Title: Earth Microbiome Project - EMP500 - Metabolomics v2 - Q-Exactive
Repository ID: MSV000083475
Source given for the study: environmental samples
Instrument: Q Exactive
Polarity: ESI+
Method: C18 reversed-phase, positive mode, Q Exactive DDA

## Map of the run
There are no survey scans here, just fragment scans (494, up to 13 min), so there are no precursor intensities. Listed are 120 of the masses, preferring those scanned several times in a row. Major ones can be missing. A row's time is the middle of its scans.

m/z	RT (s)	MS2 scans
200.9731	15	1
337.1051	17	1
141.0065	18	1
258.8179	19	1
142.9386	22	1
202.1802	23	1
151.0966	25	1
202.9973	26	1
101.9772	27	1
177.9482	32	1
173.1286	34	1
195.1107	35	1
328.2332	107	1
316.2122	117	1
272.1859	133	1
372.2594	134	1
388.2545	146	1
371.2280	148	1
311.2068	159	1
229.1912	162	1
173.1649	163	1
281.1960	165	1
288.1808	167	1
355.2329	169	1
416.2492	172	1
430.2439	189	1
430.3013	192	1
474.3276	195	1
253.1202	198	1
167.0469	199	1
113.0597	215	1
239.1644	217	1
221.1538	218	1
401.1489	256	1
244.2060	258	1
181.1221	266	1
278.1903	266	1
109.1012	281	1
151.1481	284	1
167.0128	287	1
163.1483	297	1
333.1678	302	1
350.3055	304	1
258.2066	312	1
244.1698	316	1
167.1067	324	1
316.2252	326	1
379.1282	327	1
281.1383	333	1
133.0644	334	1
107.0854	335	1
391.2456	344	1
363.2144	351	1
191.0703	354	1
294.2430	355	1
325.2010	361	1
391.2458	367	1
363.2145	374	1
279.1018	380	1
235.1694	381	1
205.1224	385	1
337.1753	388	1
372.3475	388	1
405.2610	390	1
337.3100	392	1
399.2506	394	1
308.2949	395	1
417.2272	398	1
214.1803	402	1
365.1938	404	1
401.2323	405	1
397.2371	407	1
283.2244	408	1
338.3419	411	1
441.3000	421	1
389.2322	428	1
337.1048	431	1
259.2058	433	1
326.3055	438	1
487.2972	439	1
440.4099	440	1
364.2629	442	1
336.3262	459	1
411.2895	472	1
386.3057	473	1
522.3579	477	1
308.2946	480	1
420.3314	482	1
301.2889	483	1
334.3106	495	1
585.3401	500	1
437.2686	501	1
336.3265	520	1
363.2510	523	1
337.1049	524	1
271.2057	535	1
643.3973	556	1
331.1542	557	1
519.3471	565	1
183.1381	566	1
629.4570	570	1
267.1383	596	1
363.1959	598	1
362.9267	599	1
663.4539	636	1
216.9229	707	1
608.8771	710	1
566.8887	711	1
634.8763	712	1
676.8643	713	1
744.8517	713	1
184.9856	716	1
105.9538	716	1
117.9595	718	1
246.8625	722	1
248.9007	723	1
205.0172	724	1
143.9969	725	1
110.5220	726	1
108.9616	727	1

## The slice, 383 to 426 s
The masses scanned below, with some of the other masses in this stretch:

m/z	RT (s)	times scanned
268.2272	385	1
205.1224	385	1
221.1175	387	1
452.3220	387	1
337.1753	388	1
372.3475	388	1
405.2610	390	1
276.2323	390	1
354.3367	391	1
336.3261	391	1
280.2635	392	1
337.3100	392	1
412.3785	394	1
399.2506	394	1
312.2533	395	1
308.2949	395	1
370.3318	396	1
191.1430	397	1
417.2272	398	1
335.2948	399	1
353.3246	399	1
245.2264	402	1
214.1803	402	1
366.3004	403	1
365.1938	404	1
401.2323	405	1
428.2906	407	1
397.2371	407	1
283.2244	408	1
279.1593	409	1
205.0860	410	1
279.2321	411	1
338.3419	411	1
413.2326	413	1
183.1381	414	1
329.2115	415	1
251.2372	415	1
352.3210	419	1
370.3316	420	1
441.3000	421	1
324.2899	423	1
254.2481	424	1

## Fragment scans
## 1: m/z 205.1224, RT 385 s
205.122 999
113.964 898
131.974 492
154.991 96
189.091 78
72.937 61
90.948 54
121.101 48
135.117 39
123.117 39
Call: Reads as inorganic or metal-containing ion.

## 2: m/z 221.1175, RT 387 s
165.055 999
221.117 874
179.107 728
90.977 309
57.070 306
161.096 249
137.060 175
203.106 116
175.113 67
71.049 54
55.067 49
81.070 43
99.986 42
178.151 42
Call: Composition C13H17O3+; not identified further.
Peaks: m/z 221.117 C13H17O3+ (precursor) | m/z 203.106 C13H15O2+ (H2O lost) | m/z 179.107 C11H15O2+ (C2H2O lost) | m/z 175.113 C12H15O+ (CH2O2 lost) | m/z 165.055 C9H9O3+ (C4H8 lost) | m/z 161.096 C11H13O+ (C2H4O2 lost) | m/z 137.060 C8H9O2+ (C5H8O lost) | m/z 81.070 C6H9+ (C7H8O3 lost) | m/z 71.049 C4H7O+ (C9H10O2 lost) | m/z 57.070 C4H9+ (C9H8O3 lost)

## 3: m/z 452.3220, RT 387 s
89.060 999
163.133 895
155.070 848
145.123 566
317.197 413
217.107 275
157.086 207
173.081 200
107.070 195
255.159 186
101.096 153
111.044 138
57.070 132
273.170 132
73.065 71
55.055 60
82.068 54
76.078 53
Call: Likely Bis[2-(2-butoxyethoxy)ethyl] hexandioate, CCCCOCCOCCOC(=O)CCCCC(=O)OCCOCCOCCCC (C22H42O8, [M+NH4]+).
Peaks: m/z 217.107 C10H17O5+ | m/z 173.081 C8H13O4+ | m/z 163.133 C8H19O3+ | m/z 157.086 C8H13O3+ | m/z 155.070 C8H11O3+ | m/z 145.123 C8H17O2+ | m/z 111.044 C6H7O2+ | m/z 107.070 C4H11O3+ | m/z 101.096 C6H13O+ | m/z 89.060 C4H9O2+ | m/z 73.065 C4H9O+ | m/z 57.070 C4H9+ | m/z 55.055 C4H7+
Structure candidates for C22H42O8 [M+NH4]+, most likely first: Bis[2-(2-butoxyethoxy)ethyl] hexandioate, CCCCOCCOCCOC(=O)CCCCC(=O)OCCOCCOCCCC, p=71% | bis[2-(2-butoxyethoxy)ethyl] 2-propylpropanedioate, CCCCOCCOCCOC(=O)C(CCC)C(=O)OCCOCCOCCCC, p=3% | something else, p=26%

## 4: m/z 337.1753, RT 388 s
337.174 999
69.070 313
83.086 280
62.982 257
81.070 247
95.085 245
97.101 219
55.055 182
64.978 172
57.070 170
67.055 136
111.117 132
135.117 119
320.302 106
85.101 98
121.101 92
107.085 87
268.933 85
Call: Fragments with one fitting formula: 135.117 C10H15+, 121.101 C9H13+, 111.117 C8H15+, 107.085 C8H11+, 97.101 C7H13+, 95.085 C7H11+, 85.101 C6H13+, 83.086 C6H11+, 81.070 C6H9+, 69.070 C5H9+, 67.055 C5H7+, 57.070 C4H9+, 55.055 C4H7+.

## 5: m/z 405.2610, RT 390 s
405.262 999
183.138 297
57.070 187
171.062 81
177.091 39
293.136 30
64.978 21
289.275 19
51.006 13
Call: Ion formula probably C22H38NaO5+. A better scan would help confirm this.
Peaks: m/z 405.262 C22H38NaO5+ (precursor) | m/z 293.136 C14H22NaO5+ (C8H16 lost) | m/z 183.138 C11H19O2+ | m/z 177.091 C11H13O2+ | m/z 171.062 C6H12NaO4+ | m/z 57.070 C4H9+
Structure candidates for C22H38O5 [M+Na]+, most likely first: misoprostol, CCCCC(C)(O)CC=CC1C(O)CC(=O)C1CCCCCCC(=O)OC, p=16% | 15(R)-15-methyl Prostaglandin F2-alpha methyl ester, CCCCCC(C)(O)C=CC1C(O)CC(O)C1CC=CCCCC(=O)OC, p=3% | something else, p=81%

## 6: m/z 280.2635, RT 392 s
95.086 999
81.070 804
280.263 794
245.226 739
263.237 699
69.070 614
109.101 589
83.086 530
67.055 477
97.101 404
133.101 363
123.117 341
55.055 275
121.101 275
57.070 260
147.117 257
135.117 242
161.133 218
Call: A weak lead: FA 18:2 amide, C18H33NO, [M+H]+.
Peaks: m/z 280.263 C18H34NO+ (precursor) | m/z 263.237 C18H31O+ (NH3 lost) | m/z 245.226 C18H29+ (H2O + NH3 lost) | m/z 147.117 C11H15+ | m/z 135.117 C10H15+ (C8H19NO lost) | m/z 133.101 C10H13+ | m/z 123.117 C9H15+ (C9H19NO lost) | m/z 121.101 C9H13+ (C9H21NO lost) | m/z 109.101 C8H13+ (C10H21NO lost) | m/z 97.101 C7H13+ (C11H21NO lost) | m/z 95.086 C7H11+ (C11H23NO lost) | m/z 83.086 C6H11+ (C12H23NO lost) | m/z 81.070 C6H9+ (C12H25NO lost) | m/z 69.070 C5H9+ | m/z 67.055 C5H7+ | m/z 57.070 C4H9+ | m/z 55.055 C4H7+

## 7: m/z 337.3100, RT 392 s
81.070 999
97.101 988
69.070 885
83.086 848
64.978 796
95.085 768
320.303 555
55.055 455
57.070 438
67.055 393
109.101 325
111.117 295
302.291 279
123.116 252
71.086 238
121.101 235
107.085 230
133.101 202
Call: Composition C22H41O2+; not identified further.
Peaks: m/z 133.101 C10H13+ | m/z 123.116 C9H15+ | m/z 121.101 C9H13+ | m/z 111.117 C8H15+ | m/z 109.101 C8H13+ | m/z 107.085 C8H11+ | m/z 97.101 C7H13+ | m/z 95.085 C7H11+ | m/z 83.086 C6H11+ | m/z 81.070 C6H9+ | m/z 71.086 C5H11+ | m/z 69.070 C5H9+ | m/z 67.055 C5H7+ | m/z 57.070 C4H9+ | m/z 55.055 C4H7+

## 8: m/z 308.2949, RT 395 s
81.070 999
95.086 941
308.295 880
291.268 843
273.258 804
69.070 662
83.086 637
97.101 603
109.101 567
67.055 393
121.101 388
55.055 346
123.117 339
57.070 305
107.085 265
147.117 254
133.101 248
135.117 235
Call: Ion C20H38NO+, likely [M+H]+ of C20H37NO; structure open.
Peaks: m/z 308.295 C20H38NO+ (precursor) | m/z 291.268 C20H35O+ (NH3 lost) | m/z 273.258 C20H33+ (H2O + NH3 lost) | m/z 147.117 C11H15+ | m/z 135.117 C10H15+ (C10H23NO lost) | m/z 133.101 C10H13+ | m/z 123.117 C9H15+ (C11H23NO lost) | m/z 121.101 C9H13+ (C11H25NO lost) | m/z 109.101 C8H13+ (C12H25NO lost) | m/z 107.085 C8H11+ | m/z 97.101 C7H13+ | m/z 95.086 C7H11+ | m/z 83.086 C6H11+ | m/z 81.070 C6H9+ | m/z 69.070 C5H9+ | m/z 67.055 C5H7+ | m/z 57.070 C4H9+ | m/z 55.055 C4H7+

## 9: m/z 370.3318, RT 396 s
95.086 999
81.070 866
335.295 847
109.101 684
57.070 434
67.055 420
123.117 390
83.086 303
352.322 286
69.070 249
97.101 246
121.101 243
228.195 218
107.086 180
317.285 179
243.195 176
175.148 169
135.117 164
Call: Ion C22H44NO3+, likely [M+H]+ of C22H43NO3; structure open.
Peaks: m/z 352.322 C22H42NO2+ (H2O lost) | m/z 335.295 C22H39O2+ (H2O + NH3 lost) | m/z 317.285 C22H37O+ (2 H2O + NH3 lost) | m/z 243.195 C14H27O3+ (C8H17N lost) | m/z 228.195 C13H26NO2+ (C9H18O lost) | m/z 175.148 C13H19+ | m/z 135.117 C10H15+ | m/z 123.117 C9H15+ | m/z 121.101 C9H13+ | m/z 109.101 C8H13+ | m/z 107.086 C8H11+ | m/z 97.101 C7H13+ | m/z 95.086 C7H11+ | m/z 83.086 C6H11+ | m/z 81.070 C6H9+ | m/z 69.070 C5H9+ | m/z 67.055 C5H7+ | m/z 57.070 C4H9+

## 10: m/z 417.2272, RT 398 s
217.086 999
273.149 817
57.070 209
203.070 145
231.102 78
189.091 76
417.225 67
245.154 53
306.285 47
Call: Ion formula probably C24H33O6+.
Peaks: m/z 417.225 C24H33O6+ (precursor) | m/z 273.149 C17H21O3+ (C7H12O3 lost) | m/z 245.154 C16H21O2+ (C8H12O4 lost) | m/z 231.102 C14H15O3+ (C10H18O3 lost) | m/z 217.086 C13H13O3+ | m/z 203.070 C12H11O3+ | m/z 189.091 C12H13O2+ | m/z 57.070 C4H9+

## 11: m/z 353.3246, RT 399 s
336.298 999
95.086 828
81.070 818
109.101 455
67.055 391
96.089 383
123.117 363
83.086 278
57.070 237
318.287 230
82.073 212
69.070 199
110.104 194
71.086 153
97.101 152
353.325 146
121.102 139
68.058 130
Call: Tentative formulas, best first: C18H42N4NaO+ 0.11. Losses from the precursor: NH3 to 336.298, H2O + NH3 to 318.287. Fragments with one fitting formula: 123.117 C9H15+, 121.102 C9H13+, 109.101 C8H13+, 97.101 C7H13+, 95.086 C7H11+, 83.086 C6H11+, 81.070 C6H9+, 71.086 C5H11+, 69.070 C5H9+, 67.055 C5H7+, 57.070 C4H9+.

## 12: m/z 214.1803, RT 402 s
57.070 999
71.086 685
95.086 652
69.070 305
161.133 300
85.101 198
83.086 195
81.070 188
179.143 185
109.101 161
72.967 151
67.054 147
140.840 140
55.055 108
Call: Composition C12H24NO2+; not identified further.
Peaks: m/z 179.143 C12H19O+ (H2O + NH3 lost) | m/z 161.133 C12H17+ (2 H2O + NH3 lost) | m/z 109.101 C8H13+ (C4H11NO2 lost) | m/z 95.086 C7H11+ (C5H13NO2 lost) | m/z 85.101 C6H13+ (C6H11NO2 lost) | m/z 83.086 C6H11+ (C6H13NO2 lost) | m/z 81.070 C6H9+ (C6H15NO2 lost) | m/z 71.086 C5H11+ (C7H13NO2 lost) | m/z 69.070 C5H9+ (C7H15NO2 lost) | m/z 67.054 C5H7+ (C7H17NO2 lost) | m/z 57.070 C4H9+ (C8H15NO2 lost) | m/z 55.055 C4H7+ (C8H17NO2 lost)

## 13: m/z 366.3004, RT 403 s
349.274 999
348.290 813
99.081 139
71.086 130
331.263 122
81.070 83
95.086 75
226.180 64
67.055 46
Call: Composition C22H40NO3+; not identified further.
Peaks: m/z 349.274 C22H37O3+ (NH3 lost) | m/z 348.290 C22H38NO2+ (H2O lost) | m/z 331.263 C22H35O2+ (H2O + NH3 lost) | m/z 226.180 C13H24NO2+ (C9H16O lost) | m/z 99.081 C6H11O+ | m/z 95.086 C7H11+ | m/z 81.070 C6H9+ | m/z 71.086 C5H11+ | m/z 67.055 C5H7+

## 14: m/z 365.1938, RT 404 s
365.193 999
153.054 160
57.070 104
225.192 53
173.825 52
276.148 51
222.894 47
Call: Ion formula probably C18H30NaO6+. A better scan would help confirm this.
Peaks: m/z 365.193 C18H30NaO6+ (precursor) | m/z 153.054 C8H9O3+ | m/z 57.070 C4H9+
Structure candidates for C18H30O6 [M+Na]+, most likely first: 7,8,15,16,23,24-hexaoxatrispiro[5.2.59.2.517.26]tetracosane, C1CCC2(CC1)OOC1(CCCCC1)OOC1(CCCCC1)OO2, p=17% | dibutyl 1,4-dioxaspiro[4.5]decane-2,3-dicarboxylate, CCCCOC(=O)C1OC2(CCCCC2)OC1C(=O)OCCCC, p=3% | something else, p=80%

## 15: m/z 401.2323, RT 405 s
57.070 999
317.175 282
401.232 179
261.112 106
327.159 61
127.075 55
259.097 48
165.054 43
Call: Composition C24H33O5+; not identified further.
Peaks: m/z 401.232 C24H33O5+ (precursor) | m/z 327.159 C20H23O4+ (C4H10O lost) | m/z 317.175 C19H25O4+ (C5H8O lost) | m/z 261.112 C15H17O4+ (C9H16O lost) | m/z 259.097 C15H15O4+ (C9H18O lost) | m/z 165.054 C9H9O3+ | m/z 127.075 C7H11O2+ | m/z 57.070 C4H9+

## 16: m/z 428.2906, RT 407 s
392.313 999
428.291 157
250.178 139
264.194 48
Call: Ion formula probably C22H44ClNNaO3+.
Peaks: m/z 428.291 C22H44ClNNaO3+ (precursor) | m/z 392.313 C22H43NNaO3+ (HCl lost) | m/z 264.194 C14H27NNaO2+ (C8H17ClO lost) | m/z 250.178 C13H25NNaO2+ (C9H19ClO lost)
Structure candidates for C22H44ClNO3 [M+Na]+, most likely first: CCCCCCCCC(O)C(Cl)CCCCCCCCCC(=O)NCCO (in silico), p=8% | 2-(2-chloroethylamino)ethyl 12-hydroxyoctadecanoate, CCCCCCC(O)CCCCCCCCCCC(=O)OCCNCCCl, p=4% | something else, p=88%

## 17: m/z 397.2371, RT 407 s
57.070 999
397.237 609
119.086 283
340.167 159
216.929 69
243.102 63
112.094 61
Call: Ion C25H33O4+, likely [M+H]+ of C25H32O4; structure open.
Peaks: m/z 397.237 C25H33O4+ (precursor) | m/z 340.167 C21H24O4+• | m/z 243.102 C15H15O3+ (C10H18O lost) | m/z 119.086 C9H11+ | m/z 57.070 C4H9+

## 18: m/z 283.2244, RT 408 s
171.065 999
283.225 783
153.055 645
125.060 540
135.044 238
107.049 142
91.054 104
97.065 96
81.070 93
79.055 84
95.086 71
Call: Fragments with one fitting formula: 81.070 C6H9+, 79.055 C6H7+.

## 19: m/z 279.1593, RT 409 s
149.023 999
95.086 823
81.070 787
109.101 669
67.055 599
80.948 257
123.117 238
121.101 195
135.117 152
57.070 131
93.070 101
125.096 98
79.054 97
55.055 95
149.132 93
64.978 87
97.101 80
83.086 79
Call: [M+H]+ of C16H22O4; a weak lead is Dibutyl phthalate, CCCCOC(=O)c1ccccc1C(=O)OCCCC or something close to it. Class: Benzene and substituted derivatives.
Peaks: m/z 149.132 C11H17+ (C5H6O4 lost) | m/z 149.023 C8H5O3+ (C8H18O lost) | m/z 135.117 C10H15+ (C6H8O4 lost) | m/z 125.096 C8H13O+ (C8H10O3 lost) | m/z 123.117 C9H15+ (C7H8O4 lost) | m/z 121.101 C9H13+ (C7H10O4 lost) | m/z 109.101 C8H13+ (C8H10O4 lost) | m/z 97.101 C7H13+ (C9H10O4 lost) | m/z 95.086 C7H11+ (C9H12O4 lost) | m/z 93.070 C7H9+ (C9H14O4 lost) | m/z 83.086 C6H11+ (C10H12O4 lost) | m/z 81.070 C6H9+ (C10H14O4 lost) | m/z 79.054 C6H7+ | m/z 67.055 C5H7+ | m/z 57.070 C4H9+ | m/z 55.055 C4H7+

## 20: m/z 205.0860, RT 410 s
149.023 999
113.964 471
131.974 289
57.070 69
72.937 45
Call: Likely Monobutyl phthalate, CCCCOC(=O)c1ccccc1C(=O)O (C12H14O4, [M+H-H2O]+).
Peaks: m/z 149.023 C8H5O3+ (C4H8 lost) | m/z 57.070 C4H9+ (C8H4O3 lost)
Structure candidates for C12H14O4 [M+H-H2O]+, most likely first: Monobutyl phthalate, CCCCOC(=O)c1ccccc1C(=O)O, p=74% | something else, p=26%

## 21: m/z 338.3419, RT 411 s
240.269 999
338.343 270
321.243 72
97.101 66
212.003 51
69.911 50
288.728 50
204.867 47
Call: Composition C22H44NO+; not identified further.
Peaks: m/z 338.343 C22H44NO+ (precursor) | m/z 240.269 C16H34N+ (C6H10O lost) | m/z 97.101 C7H13+

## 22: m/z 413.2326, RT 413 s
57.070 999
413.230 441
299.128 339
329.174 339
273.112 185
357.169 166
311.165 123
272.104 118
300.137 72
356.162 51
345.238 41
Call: Composition C25H33O5+; not identified further.
Peaks: m/z 413.230 C25H33O5+ (precursor) | m/z 357.169 C21H25O5+ (C4H8 lost) | m/z 329.174 C20H25O4+ (C5H8O lost) | m/z 311.165 C20H23O3+ (C5H10O2 lost) | m/z 299.128 C18H19O4+ (C7H14O lost) | m/z 273.112 C16H17O4+ (C9H16O lost) | m/z 272.104 C16H16O4+• | m/z 57.070 C4H9+

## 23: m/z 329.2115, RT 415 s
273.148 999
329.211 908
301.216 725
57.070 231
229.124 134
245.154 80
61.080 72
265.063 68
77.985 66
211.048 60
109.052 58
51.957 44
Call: Ion C21H29O3+, likely [M+H]+ of C21H28O3; structure open.
Peaks: m/z 329.211 C21H29O3+ (precursor) | m/z 301.216 C20H29O2+ (CO lost) | m/z 273.148 C17H21O3+ (C4H8 lost) | m/z 245.154 C16H21O2+ (C5H8O lost) | m/z 57.070 C4H9+

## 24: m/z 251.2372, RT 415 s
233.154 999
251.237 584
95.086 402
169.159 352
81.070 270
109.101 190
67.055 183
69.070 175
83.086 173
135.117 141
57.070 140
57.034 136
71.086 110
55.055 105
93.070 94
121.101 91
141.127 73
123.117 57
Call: Ion C17H31O+, likely [M+H]+ of C17H30O; structure open. Class: Organooxygen compounds.
Peaks: m/z 251.237 C17H31O+ (precursor) | m/z 169.159 C11H21O+ (C6H10 lost) | m/z 141.127 C9H17O+ (C8H14 lost) | m/z 135.117 C10H15+ (C7H16O lost) | m/z 123.117 C9H15+ (C8H16O lost) | m/z 121.101 C9H13+ (C8H18O lost) | m/z 109.101 C8H13+ (C9H18O lost) | m/z 95.086 C7H11+ (C10H20O lost) | m/z 93.070 C7H9+ (C10H22O lost) | m/z 83.086 C6H11+ (C11H20O lost) | m/z 81.070 C6H9+ (C11H22O lost) | m/z 71.086 C5H11+ (C12H20O lost) | m/z 69.070 C5H9+ (C12H22O lost) | m/z 67.055 C5H7+ (C12H24O lost) | m/z 57.070 C4H9+ (C13H22O lost) | m/z 57.034 C3H5O+ (C14H26 lost) | m/z 55.055 C4H7+ (C13H24O lost)
Structure candidates for C17H30O [M+H]+, most likely first: CCCCCCCCC(=O)C=CC1CCCCC1 (in silico), p=11% | something else, p=89%

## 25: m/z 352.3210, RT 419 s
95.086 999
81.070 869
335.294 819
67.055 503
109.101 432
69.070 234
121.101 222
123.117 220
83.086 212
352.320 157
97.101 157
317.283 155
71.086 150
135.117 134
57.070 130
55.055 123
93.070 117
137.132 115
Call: Composition C22H42NO2+; not identified further.
Peaks: m/z 352.320 C22H42NO2+ (precursor) | m/z 335.294 C22H39O2+ (NH3 lost) | m/z 317.283 C22H37O+ (H2O + NH3 lost) | m/z 137.132 C10H17+ | m/z 135.117 C10H15+ | m/z 123.117 C9H15+ | m/z 121.101 C9H13+ | m/z 109.101 C8H13+ | m/z 97.101 C7H13+ | m/z 95.086 C7H11+ | m/z 93.070 C7H9+ | m/z 83.086 C6H11+ | m/z 81.070 C6H9+ | m/z 71.086 C5H11+ | m/z 69.070 C5H9+ | m/z 67.055 C5H7+ | m/z 57.070 C4H9+ | m/z 55.055 C4H7+

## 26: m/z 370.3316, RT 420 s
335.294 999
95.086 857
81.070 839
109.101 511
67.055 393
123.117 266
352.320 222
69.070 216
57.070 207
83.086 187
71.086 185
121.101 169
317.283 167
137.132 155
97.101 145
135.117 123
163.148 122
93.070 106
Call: Composition C22H44NO3+; not identified further.
Peaks: m/z 335.294 C22H39O2+ (H2O + NH3 lost) | m/z 317.283 C22H37O+ (2 H2O + NH3 lost) | m/z 163.148 C12H19+ | m/z 137.132 C10H17+ | m/z 135.117 C10H15+ | m/z 123.117 C9H15+ | m/z 121.101 C9H13+ | m/z 109.101 C8H13+ | m/z 97.101 C7H13+ | m/z 95.086 C7H11+ | m/z 93.070 C7H9+ | m/z 83.086 C6H11+ | m/z 81.070 C6H9+ | m/z 71.086 C5H11+ | m/z 69.070 C5H9+ | m/z 67.055 C5H7+ | m/z 57.070 C4H9+

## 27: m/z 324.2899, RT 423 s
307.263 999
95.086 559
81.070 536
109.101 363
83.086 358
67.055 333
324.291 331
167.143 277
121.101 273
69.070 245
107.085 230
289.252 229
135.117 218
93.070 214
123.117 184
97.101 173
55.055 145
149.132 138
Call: Composition C20H38NO2+; not identified further.
Peaks: m/z 324.291 C20H38NO2+ (precursor) | m/z 307.263 C20H35O2+ (NH3 lost) | m/z 289.252 C20H33O+ (H2O + NH3 lost) | m/z 167.143 C11H19O+ (C9H19NO lost) | m/z 149.132 C11H17+ (C9H21NO2 lost) | m/z 135.117 C10H15+ (C10H23NO2 lost) | m/z 123.117 C9H15+ | m/z 121.101 C9H13+ | m/z 109.101 C8H13+ | m/z 107.085 C8H11+ | m/z 97.101 C7H13+ | m/z 95.086 C7H11+ | m/z 93.070 C7H9+ | m/z 83.086 C6H11+ | m/z 81.070 C6H9+ | m/z 69.070 C5H9+ | m/z 67.055 C5H7+ | m/z 55.055 C4H7+

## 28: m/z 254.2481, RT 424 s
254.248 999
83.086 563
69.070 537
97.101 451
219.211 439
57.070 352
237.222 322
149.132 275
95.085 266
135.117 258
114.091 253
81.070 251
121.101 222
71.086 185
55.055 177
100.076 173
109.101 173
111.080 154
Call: Ion C16H32NO+, likely [M+H]+ of C16H31NO; structure open.
Peaks: m/z 254.248 C16H32NO+ (precursor) | m/z 237.222 C16H29O+ (NH3 lost) | m/z 219.211 C16H27+ (H2O + NH3 lost) | m/z 135.117 C10H15+ | m/z 121.101 C9H13+ | m/z 114.091 C6H12NO+ (C10H20 lost) | m/z 111.080 C7H11O+ (C9H21N lost) | m/z 109.101 C8H13+ (C8H19NO lost) | m/z 100.076 C5H10NO+ (C11H22 lost) | m/z 97.101 C7H13+ (C9H19NO lost) | m/z 95.085 C7H11+ (C9H21NO lost) | m/z 83.086 C6H11+ (C10H21NO lost) | m/z 81.070 C6H9+ (C10H23NO lost) | m/z 71.086 C5H11+ (C11H21NO lost) | m/z 69.070 C5H9+ (C11H23NO lost) | m/z 57.070 C4H9+ (C12H23NO lost) | m/z 55.055 C4H7+ (C12H25NO lost)

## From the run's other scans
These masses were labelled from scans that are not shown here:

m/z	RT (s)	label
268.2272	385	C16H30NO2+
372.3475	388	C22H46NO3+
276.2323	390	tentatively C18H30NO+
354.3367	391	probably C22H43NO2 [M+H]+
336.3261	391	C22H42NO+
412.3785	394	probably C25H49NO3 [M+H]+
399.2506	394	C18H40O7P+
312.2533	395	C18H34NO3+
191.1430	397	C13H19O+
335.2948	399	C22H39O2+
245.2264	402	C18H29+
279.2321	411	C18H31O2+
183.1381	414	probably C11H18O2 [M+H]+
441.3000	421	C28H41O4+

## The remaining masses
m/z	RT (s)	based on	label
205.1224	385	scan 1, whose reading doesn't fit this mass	no label
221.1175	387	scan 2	C13H17O3+
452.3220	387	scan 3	likely Bis[2-(2-butoxyethoxy)ethyl] hexandioate, C22H42O8 [M+NH4]+, usually a lab contaminant
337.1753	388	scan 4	no label
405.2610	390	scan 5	tentatively C22H38NaO5+
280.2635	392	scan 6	tentatively FA 18:2 amide, C18H33NO [M+H]+
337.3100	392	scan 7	C22H41O2+
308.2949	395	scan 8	probably C20H37NO [M+H]+
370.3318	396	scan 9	probably C22H43NO3 [M+H]+
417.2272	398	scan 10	tentatively C24H33O6+
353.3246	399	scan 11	no label
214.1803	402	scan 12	C12H24NO2+
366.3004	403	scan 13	C22H40NO3+
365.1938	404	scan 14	tentatively C18H30NaO6+
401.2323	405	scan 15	C24H33O5+
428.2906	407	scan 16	tentatively C22H44ClNNaO3+
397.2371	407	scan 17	probably C25H32O4 [M+H]+
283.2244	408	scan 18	no label
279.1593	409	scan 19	tentatively Dibutyl phthalate or an isomer, C16H22O4 [M+H]+, usually a lab contaminant
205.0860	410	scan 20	likely Monobutyl phthalate, C12H14O4 [M+H-H2O]+, usually a lab contaminant
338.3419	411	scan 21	C22H44NO+
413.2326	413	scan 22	C25H33O5+
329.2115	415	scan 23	probably C21H28O3 [M+H]+
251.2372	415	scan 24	probably C17H30O [M+H]+
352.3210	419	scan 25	C22H42NO2+
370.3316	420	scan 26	C22H44NO3+
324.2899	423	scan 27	C20H38NO2+
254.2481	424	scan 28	probably C16H31NO [M+H]+